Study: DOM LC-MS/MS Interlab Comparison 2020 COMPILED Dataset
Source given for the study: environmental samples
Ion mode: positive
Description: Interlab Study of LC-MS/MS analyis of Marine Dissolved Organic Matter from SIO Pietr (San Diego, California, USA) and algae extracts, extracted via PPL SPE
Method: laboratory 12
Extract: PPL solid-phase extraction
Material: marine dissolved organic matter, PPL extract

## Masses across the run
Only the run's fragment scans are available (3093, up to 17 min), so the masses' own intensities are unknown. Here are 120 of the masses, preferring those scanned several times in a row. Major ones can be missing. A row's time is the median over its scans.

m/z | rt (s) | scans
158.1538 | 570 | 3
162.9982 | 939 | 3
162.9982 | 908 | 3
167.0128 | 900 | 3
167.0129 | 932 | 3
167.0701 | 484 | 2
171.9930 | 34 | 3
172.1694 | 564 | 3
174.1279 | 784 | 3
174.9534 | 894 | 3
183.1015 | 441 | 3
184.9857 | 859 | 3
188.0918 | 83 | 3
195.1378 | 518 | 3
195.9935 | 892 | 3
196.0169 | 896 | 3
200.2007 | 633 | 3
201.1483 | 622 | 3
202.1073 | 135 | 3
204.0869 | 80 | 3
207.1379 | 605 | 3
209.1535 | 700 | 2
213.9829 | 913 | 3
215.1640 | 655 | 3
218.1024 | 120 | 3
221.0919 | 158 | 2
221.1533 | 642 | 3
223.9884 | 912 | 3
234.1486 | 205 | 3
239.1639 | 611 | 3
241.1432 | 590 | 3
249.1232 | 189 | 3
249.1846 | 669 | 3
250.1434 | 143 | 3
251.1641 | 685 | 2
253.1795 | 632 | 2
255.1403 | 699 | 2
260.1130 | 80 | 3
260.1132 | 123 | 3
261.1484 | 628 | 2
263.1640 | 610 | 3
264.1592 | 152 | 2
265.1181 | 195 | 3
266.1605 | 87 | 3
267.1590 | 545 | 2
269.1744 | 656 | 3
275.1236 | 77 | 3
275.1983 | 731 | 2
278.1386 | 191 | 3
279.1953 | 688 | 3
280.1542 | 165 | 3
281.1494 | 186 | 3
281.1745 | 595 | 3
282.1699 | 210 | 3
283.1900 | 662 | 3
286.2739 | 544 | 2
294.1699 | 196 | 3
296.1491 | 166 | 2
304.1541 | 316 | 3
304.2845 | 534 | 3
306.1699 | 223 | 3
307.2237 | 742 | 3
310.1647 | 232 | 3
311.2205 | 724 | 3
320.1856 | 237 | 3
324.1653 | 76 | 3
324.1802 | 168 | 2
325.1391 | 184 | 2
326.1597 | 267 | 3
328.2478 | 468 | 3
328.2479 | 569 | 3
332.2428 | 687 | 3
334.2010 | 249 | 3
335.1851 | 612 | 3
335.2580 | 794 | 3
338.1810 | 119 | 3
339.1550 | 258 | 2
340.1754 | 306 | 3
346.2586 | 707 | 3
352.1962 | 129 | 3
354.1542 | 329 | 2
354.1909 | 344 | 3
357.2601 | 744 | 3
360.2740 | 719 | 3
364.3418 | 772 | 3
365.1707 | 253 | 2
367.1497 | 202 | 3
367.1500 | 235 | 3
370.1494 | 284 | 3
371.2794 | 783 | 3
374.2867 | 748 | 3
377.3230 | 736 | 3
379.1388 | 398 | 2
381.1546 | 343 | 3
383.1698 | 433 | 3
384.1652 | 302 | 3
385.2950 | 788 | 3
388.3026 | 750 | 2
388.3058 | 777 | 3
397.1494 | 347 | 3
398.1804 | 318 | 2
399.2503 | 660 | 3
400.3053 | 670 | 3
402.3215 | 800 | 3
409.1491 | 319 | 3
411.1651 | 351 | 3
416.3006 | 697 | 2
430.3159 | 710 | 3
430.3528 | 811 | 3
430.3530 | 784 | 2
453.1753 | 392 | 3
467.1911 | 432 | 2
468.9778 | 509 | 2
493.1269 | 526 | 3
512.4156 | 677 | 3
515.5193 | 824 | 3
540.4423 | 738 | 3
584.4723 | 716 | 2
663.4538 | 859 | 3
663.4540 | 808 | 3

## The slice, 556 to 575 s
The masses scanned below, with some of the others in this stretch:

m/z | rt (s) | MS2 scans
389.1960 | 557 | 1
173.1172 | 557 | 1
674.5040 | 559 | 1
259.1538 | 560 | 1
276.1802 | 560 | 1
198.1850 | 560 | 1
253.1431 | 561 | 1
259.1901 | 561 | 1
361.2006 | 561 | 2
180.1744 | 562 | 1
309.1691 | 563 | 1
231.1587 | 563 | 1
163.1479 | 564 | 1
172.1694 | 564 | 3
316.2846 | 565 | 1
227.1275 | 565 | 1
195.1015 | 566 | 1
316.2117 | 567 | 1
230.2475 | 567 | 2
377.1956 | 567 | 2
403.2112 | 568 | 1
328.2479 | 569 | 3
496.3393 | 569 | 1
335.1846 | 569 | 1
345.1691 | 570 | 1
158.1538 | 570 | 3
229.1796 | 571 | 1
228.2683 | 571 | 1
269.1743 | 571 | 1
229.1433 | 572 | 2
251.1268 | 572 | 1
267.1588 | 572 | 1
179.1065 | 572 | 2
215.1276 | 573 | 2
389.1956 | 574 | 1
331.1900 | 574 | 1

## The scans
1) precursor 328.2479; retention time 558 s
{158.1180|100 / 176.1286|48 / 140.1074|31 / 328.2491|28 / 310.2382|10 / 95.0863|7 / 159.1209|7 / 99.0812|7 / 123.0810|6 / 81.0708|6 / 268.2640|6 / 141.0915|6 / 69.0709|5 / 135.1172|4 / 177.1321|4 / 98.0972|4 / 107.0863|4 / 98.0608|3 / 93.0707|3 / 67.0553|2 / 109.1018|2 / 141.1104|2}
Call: Level 3: C18H33NO4 | [M+H]+ | CC(C)CC1NC(=O)CCCCCCCC(C)OC(=O)CC1O or isomer.
Peaks:
- m/z 107.0863 C8H11+
- m/z 135.1172 C10H15+
- m/z 140.1074 C8H14NO+
- m/z 158.1180 C8H16NO2+
- m/z 176.1286 C8H18NO3+
- m/z 310.2382 C18H32NO3+
- m/z 328.2491 C18H34NO4+ (precursor)

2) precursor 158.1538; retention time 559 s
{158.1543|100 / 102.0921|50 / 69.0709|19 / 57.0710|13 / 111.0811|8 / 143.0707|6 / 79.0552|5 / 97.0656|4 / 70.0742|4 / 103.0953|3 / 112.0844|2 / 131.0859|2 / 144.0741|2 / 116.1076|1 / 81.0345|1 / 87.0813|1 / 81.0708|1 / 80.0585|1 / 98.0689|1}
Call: Likely formula C9H19NO ([M+H]+, ion C9H20NO+). Estimated probability 0.92.
Peaks:
- m/z 57.0710 C4H9+
- m/z 69.0709 C5H9+
- m/z 79.0552 C6H7+
- m/z 102.0921 C5H12NO+
- m/z 158.1543 C9H20NO+ (precursor)

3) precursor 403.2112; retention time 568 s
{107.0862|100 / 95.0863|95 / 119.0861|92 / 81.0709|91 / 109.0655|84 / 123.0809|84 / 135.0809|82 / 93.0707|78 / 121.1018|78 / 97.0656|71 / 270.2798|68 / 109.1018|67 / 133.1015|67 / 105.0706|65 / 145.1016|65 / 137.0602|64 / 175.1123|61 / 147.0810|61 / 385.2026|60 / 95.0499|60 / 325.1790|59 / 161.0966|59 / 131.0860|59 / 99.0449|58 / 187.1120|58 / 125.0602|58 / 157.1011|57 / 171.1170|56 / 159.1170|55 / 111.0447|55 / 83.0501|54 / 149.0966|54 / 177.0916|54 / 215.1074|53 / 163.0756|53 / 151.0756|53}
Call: The ion is C23H31O6+. Estimated probability 1.00.
Peaks:
- m/z 81.0709 C6H9+
- m/z 83.0501 C5H7O+
- m/z 93.0707 C7H9+
- m/z 95.0499 C6H7O+
- m/z 95.0863 C7H11+
- m/z 97.0656 C6H9O+
- m/z 99.0449 C5H7O2+
- m/z 105.0706 C8H9+
- m/z 107.0862 C8H11+
- m/z 109.0655 C7H9O+
- m/z 109.1018 C8H13+
- m/z 111.0447 C6H7O2+
- m/z 119.0861 C9H11+
- m/z 125.0602 C7H9O2+
- m/z 131.0860 C10H11+
- m/z 137.0602 C8H9O2+
- m/z 147.0810 C10H11O+
- m/z 149.0966 C10H13O+
- m/z 151.0756 C9H11O2+
- m/z 157.1011 C12H13+
- m/z 159.1170 C12H15+
- m/z 161.0966 C11H13O+
- m/z 163.0756 C10H11O2+
- m/z 171.1170 C13H15+
- m/z 175.1123 C12H15O+
- m/z 177.0916 C11H13O2+
- m/z 187.1120 C13H15O+
- m/z 215.1074 C14H15O2+
- m/z 385.2026 C23H29O5+

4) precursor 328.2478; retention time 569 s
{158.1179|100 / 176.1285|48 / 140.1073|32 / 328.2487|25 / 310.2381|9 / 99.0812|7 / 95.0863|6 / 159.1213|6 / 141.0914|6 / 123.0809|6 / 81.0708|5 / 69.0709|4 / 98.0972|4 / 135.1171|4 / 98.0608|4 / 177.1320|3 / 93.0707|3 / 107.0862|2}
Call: C18H33NO4, [M+H]+, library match (level 2). SMILES CC(C)CC1NC(=O)CCCCCCCC(C)OC(=O)CC1O.
Peaks:
- m/z 107.0862 C8H11+
- m/z 135.1171 C10H15+
- m/z 140.1073 C8H14NO+
- m/z 158.1179 C8H16NO2+
- m/z 176.1285 C8H18NO3+
- m/z 310.2381 C18H32NO3+
- m/z 328.2487 C18H34NO4+ (precursor)

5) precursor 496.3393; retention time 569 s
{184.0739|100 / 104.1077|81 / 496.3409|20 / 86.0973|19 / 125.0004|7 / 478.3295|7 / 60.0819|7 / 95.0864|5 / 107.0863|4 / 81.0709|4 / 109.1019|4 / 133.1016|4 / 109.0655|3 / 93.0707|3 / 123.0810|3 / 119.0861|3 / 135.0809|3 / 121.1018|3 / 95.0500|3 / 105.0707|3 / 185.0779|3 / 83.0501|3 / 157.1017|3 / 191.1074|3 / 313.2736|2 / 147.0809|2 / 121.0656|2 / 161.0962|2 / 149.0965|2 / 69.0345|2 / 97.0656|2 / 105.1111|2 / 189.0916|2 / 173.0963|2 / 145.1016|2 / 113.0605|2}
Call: LPC 16:0, C24H50NO7P, [M+H]+; lysophosphatidylcholine by its class-specific fragments.
Peaks:
- m/z 60.0819 C3H10N+
- m/z 81.0709 C6H9+
- m/z 86.0973 C5H12N+
- m/z 95.0864 C7H11+
- m/z 104.1077 C5H14NO+
- m/z 107.0863 C8H11+
- m/z 125.0004 C2H6O4P+
- m/z 184.0739 C5H15NO4P+
- m/z 496.3409 C24H51NO7P+ (precursor)

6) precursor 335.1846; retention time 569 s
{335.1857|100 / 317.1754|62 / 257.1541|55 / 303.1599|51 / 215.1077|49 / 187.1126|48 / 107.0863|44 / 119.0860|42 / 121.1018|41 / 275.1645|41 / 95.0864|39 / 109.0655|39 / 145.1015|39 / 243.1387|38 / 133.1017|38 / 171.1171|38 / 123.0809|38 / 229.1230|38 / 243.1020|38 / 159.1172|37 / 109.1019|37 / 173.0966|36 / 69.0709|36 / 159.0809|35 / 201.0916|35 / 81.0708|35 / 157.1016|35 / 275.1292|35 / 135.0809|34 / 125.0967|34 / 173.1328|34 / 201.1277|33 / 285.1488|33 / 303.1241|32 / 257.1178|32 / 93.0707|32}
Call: The ion is C19H27O5+. Estimated probability 1.00.
Peaks:
- m/z 69.0709 C5H9+
- m/z 81.0708 C6H9+
- m/z 93.0707 C7H9+
- m/z 95.0864 C7H11+
- m/z 107.0863 C8H11+
- m/z 109.0655 C7H9O+
- m/z 109.1019 C8H13+
- m/z 119.0860 C9H11+
- m/z 125.0967 C8H13O+
- m/z 157.1016 C12H13+
- m/z 159.0809 C11H11O+
- m/z 159.1172 C12H15+
- m/z 171.1171 C13H15+
- m/z 173.0966 C12H13O+
- m/z 173.1328 C13H17+
- m/z 187.1126 C13H15O+
- m/z 201.0916 C13H13O2+
- m/z 201.1277 C14H17O+
- m/z 215.1077 C14H15O2+
- m/z 229.1230 C15H17O2+
- m/z 243.1387 C16H19O2+
- m/z 257.1178 C16H17O3+
- m/z 257.1541 C17H21O2+
- m/z 275.1292 C16H19O4+
- m/z 275.1645 C17H23O3+
- m/z 285.1488 C18H21O3+
- m/z 303.1599 C18H23O4+
- m/z 317.1754 C19H25O4+
- m/z 335.1857 C19H27O5+ (precursor)

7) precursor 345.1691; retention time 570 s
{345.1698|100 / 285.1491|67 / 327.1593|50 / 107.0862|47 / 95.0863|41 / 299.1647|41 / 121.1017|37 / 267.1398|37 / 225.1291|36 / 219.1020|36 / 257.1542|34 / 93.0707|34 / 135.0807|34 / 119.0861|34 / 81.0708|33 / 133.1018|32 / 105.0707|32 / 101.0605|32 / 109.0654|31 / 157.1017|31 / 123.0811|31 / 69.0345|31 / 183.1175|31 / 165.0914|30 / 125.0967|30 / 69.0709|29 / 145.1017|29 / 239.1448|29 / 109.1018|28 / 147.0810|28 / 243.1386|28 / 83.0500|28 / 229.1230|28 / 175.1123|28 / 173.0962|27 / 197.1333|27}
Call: The ion is C20H25O5+. Estimated probability 0.99.
Peaks:
- m/z 69.0345 C4H5O+
- m/z 69.0709 C5H9+
- m/z 81.0708 C6H9+
- m/z 83.0500 C5H7O+
- m/z 93.0707 C7H9+
- m/z 95.0863 C7H11+
- m/z 101.0605 C5H9O2+
- m/z 105.0707 C8H9+
- m/z 107.0862 C8H11+
- m/z 109.0654 C7H9O+
- m/z 109.1018 C8H13+
- m/z 119.0861 C9H11+
- m/z 125.0967 C8H13O+
- m/z 147.0810 C10H11O+
- m/z 157.1017 C12H13+
- m/z 165.0914 C10H13O2+
- m/z 173.0962 C12H13O+
- m/z 175.1123 C12H15O+
- m/z 183.1175 C14H15+
- m/z 197.1333 C15H17+
- m/z 219.1020 C13H15O3+
- m/z 225.1291 C16H17O+
- m/z 229.1230 C15H17O2+
- m/z 239.1448 C17H19O+
- m/z 243.1386 C16H19O2+
- m/z 257.1542 C17H21O2+
- m/z 267.1398 C18H19O2+
- m/z 285.1491 C18H21O3+
- m/z 299.1647 C19H23O3+
- m/z 327.1593 C20H23O4+
- m/z 345.1698 C20H25O5+ (precursor)

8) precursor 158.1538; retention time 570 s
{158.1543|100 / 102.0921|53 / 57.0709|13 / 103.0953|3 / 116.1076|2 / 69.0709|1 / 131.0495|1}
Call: Likely formula C9H19NO ([M+H]+, ion C9H20NO+). Estimated probability 0.98.
Peaks:
- m/z 57.0709 C4H9+
- m/z 102.0921 C5H12NO+
- m/z 158.1543 C9H20NO+ (precursor)

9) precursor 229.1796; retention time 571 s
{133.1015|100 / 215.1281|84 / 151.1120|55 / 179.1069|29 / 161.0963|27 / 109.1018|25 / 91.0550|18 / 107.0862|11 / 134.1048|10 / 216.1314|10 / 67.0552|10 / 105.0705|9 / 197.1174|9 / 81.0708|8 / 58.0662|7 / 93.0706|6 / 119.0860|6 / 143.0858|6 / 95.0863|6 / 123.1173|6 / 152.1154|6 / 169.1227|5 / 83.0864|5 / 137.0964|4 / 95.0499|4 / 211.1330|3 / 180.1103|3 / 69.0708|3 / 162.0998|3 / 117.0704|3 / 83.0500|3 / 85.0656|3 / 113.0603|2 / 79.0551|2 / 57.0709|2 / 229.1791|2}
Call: Likely formula C13H24O3 ([M+H]+, ion C13H25O3+). Estimated probability 0.94.
Peaks:
- m/z 67.0552 C5H7+
- m/z 81.0708 C6H9+
- m/z 83.0864 C6H11+
- m/z 91.0550 C7H7+
- m/z 93.0706 C7H9+
- m/z 95.0863 C7H11+
- m/z 105.0705 C8H9+
- m/z 107.0862 C8H11+
- m/z 109.1018 C8H13+
- m/z 119.0860 C9H11+
- m/z 123.1173 C9H15+
- m/z 151.1120 C10H15O+
- m/z 169.1227 C10H17O2+
- m/z 229.1791 C13H25O3+ (precursor)

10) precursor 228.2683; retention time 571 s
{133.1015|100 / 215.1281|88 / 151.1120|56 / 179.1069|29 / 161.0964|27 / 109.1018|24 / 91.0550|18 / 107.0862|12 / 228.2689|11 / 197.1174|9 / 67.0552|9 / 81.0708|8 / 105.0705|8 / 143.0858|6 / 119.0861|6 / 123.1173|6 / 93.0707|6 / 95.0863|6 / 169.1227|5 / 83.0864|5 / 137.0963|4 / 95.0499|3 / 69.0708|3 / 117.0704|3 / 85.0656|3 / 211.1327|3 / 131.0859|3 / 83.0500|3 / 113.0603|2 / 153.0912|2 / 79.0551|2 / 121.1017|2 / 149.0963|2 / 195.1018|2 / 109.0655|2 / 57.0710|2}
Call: Tentative composition C15H34N+. The call may need more than this one scan. Much of the strong signal is not assigned to this ion.

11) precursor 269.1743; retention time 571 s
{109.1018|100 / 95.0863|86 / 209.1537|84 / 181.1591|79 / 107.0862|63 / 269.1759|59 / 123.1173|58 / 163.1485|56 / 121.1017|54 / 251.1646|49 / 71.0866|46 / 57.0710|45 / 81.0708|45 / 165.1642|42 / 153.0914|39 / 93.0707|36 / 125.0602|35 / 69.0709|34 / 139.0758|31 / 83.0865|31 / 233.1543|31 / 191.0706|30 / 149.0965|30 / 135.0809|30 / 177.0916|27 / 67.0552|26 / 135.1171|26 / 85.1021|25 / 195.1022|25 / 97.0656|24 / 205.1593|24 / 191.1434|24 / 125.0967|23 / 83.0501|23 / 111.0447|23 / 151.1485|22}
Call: The ion is C15H25O4+. Estimated probability 1.00.
Peaks:
- m/z 57.0710 C4H9+
- m/z 67.0552 C5H7+
- m/z 69.0709 C5H9+
- m/z 71.0866 C5H11+
- m/z 81.0708 C6H9+
- m/z 83.0501 C5H7O+
- m/z 83.0865 C6H11+
- m/z 85.1021 C6H13+
- m/z 93.0707 C7H9+
- m/z 95.0863 C7H11+
- m/z 97.0656 C6H9O+
- m/z 107.0862 C8H11+
- m/z 109.1018 C8H13+
- m/z 111.0447 C6H7O2+
- m/z 123.1173 C9H15+
- m/z 125.0602 C7H9O2+
- m/z 125.0967 C8H13O+
- m/z 135.1171 C10H15+
- m/z 139.0758 C8H11O2+
- m/z 149.0965 C10H13O+
- m/z 151.1485 C11H19+
- m/z 153.0914 C9H13O2+
- m/z 163.1485 C12H19+
- m/z 165.1642 C12H21+
- m/z 181.1591 C12H21O+
- m/z 191.1434 C13H19O+
- m/z 195.1022 C11H15O3+
- m/z 205.1593 C14H21O+
- m/z 209.1537 C13H21O2+
- m/z 233.1543 C15H21O2+
- m/z 251.1646 C15H23O3+
- m/z 269.1759 C15H25O4+ (precursor)

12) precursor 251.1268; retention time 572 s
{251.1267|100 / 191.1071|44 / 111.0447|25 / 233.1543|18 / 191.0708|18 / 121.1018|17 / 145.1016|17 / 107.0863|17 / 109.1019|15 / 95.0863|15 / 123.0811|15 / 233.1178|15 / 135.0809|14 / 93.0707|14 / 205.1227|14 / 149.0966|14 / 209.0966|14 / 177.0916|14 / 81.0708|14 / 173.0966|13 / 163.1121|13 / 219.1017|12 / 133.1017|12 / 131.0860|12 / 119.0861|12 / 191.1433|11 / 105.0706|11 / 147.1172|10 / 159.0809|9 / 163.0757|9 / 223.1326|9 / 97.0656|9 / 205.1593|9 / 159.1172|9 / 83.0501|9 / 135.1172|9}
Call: Neutral losses: H2O to 233.1178, CH4O to 219.1017, CH2O2 to 205.1227, C2H4O2 to 191.1071. By mass alone: 159.1172 C12H15+, 149.0966 C10H13O+, 147.1172 C11H15+, 135.1172 C10H15+, 131.0860 C10H11+, 119.0861 C9H11+, 111.0447 C6H7O2+, 109.1019 C8H13+, 107.0863 C8H11+, 105.0706 C8H9+, 97.0656 C6H9O+, 95.0863 C7H11+, 93.0707 C7H9+, 83.0501 C5H7O+, 81.0708 C6H9+. Formula: undetermined. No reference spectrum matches.

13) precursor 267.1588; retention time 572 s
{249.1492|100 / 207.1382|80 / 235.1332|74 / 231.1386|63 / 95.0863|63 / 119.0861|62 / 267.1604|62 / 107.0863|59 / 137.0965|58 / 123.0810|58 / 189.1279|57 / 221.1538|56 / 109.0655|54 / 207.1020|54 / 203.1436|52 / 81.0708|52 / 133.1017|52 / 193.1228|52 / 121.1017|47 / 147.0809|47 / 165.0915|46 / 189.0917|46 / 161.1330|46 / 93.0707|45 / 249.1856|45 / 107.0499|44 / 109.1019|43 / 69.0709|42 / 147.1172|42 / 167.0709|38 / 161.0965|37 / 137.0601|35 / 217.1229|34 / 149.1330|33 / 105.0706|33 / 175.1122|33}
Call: The ion is C15H23O4+. Estimated probability 1.00.
Peaks:
- m/z 69.0709 C5H9+
- m/z 81.0708 C6H9+
- m/z 93.0707 C7H9+
- m/z 95.0863 C7H11+
- m/z 105.0706 C8H9+
- m/z 107.0499 C7H7O+
- m/z 107.0863 C8H11+
- m/z 109.0655 C7H9O+
- m/z 109.1019 C8H13+
- m/z 119.0861 C9H11+
- m/z 137.0601 C8H9O2+
- m/z 137.0965 C9H13O+
- m/z 147.0809 C10H11O+
- m/z 147.1172 C11H15+
- m/z 149.1330 C11H17+
- m/z 161.0965 C11H13O+
- m/z 161.1330 C12H17+
- m/z 165.0915 C10H13O2+
- m/z 167.0709 C9H11O3+
- m/z 175.1122 C12H15O+
- m/z 189.0917 C12H13O2+
- m/z 189.1279 C13H17O+
- m/z 193.1228 C12H17O2+
- m/z 203.1436 C14H19O+
- m/z 207.1020 C12H15O3+
- m/z 207.1382 C13H19O2+
- m/z 217.1229 C14H17O2+
- m/z 221.1538 C14H21O2+
- m/z 231.1386 C15H19O2+
- m/z 235.1332 C14H19O3+
- m/z 249.1492 C15H21O3+
- m/z 267.1604 C15H23O4+ (precursor)

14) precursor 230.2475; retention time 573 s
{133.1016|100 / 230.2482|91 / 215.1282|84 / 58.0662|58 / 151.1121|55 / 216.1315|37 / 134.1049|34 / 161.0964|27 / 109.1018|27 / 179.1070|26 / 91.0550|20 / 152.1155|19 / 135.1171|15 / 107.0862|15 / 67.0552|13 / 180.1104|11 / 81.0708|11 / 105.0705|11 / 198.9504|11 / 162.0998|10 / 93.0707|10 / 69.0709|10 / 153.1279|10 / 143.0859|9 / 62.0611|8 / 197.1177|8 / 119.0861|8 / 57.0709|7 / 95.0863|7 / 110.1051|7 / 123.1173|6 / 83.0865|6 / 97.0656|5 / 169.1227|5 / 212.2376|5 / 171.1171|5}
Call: Tentative composition C14H32NO+. Much of the strong signal is not assigned to this ion.

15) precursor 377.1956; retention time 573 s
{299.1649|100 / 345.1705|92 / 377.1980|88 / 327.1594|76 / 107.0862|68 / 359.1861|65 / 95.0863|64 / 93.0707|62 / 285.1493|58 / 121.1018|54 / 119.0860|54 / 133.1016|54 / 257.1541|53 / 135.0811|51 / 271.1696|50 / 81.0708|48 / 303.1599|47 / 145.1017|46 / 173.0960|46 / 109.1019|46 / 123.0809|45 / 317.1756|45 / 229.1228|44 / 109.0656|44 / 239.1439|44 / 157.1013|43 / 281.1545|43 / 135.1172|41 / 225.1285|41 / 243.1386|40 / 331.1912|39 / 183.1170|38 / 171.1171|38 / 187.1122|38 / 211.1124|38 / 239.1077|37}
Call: Likely formula C21H28O6 ([M+H]+, ion C21H29O6+). Estimated probability 0.87. Likely class: Prenol lipids.
Peaks:
- m/z 81.0708 C6H9+
- m/z 93.0707 C7H9+
- m/z 95.0863 C7H11+
- m/z 107.0862 C8H11+
- m/z 109.0656 C7H9O+
- m/z 109.1019 C8H13+
- m/z 119.0860 C9H11+
- m/z 135.1172 C10H15+
- m/z 157.1013 C12H13+
- m/z 171.1171 C13H15+
- m/z 173.0960 C12H13O+
- m/z 183.1170 C14H15+
- m/z 187.1122 C13H15O+
- m/z 211.1124 C15H15O+
- m/z 225.1285 C16H17O+
- m/z 229.1228 C15H17O2+
- m/z 239.1439 C17H19O+
- m/z 243.1386 C16H19O2+
- m/z 257.1541 C17H21O2+
- m/z 271.1696 C18H23O2+
- m/z 281.1545 C19H21O2+
- m/z 285.1493 C18H21O3+
- m/z 299.1649 C19H23O3+
- m/z 303.1599 C18H23O4+
- m/z 317.1756 C19H25O4+
- m/z 327.1594 C20H23O4+
- m/z 331.1912 C20H27O4+
- m/z 345.1705 C20H25O5+
- m/z 359.1861 C21H27O5+
- m/z 377.1980 C21H29O6+ (precursor)

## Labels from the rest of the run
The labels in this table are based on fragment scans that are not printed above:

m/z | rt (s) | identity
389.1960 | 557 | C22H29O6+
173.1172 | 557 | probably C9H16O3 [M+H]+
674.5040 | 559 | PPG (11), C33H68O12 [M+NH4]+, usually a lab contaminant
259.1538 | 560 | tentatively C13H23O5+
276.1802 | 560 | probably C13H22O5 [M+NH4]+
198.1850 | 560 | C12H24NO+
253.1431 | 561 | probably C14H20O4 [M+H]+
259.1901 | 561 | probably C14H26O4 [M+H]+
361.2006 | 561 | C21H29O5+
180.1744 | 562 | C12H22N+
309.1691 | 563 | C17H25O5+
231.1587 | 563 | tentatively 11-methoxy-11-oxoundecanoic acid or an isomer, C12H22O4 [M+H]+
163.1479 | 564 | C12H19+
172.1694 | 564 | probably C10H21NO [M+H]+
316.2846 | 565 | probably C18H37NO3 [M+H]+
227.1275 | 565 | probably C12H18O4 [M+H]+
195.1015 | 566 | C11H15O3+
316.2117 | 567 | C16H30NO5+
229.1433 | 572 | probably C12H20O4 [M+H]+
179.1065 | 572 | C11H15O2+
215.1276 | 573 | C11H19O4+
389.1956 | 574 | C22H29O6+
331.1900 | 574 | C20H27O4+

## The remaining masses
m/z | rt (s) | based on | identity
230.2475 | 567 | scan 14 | tentatively C14H32NO+ (the spectrum may be mixed)
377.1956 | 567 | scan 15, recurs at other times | probably C21H28O6 [M+H]+ (perhaps background, or a peak's tail)
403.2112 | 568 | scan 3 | C23H31O6+
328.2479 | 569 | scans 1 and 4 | putatively CC(C)CC1NC(=O)CCCCCCCC(C)OC(=O)CC1O, C18H33NO4 [M+H]+
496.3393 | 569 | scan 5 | LPC 16:0, C24H50NO7P [M+H]+
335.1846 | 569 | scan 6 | C19H27O5+
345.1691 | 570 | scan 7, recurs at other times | C20H25O5+ (perhaps background, or a peak's tail)
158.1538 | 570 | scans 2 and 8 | probably C9H19NO [M+H]+
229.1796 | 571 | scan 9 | probably C13H24O3 [M+H]+
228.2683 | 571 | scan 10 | tentatively C15H34N+ (the spectrum may be mixed)
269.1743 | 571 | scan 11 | C15H25O4+
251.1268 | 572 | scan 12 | unlabelled
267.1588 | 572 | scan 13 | C15H23O4+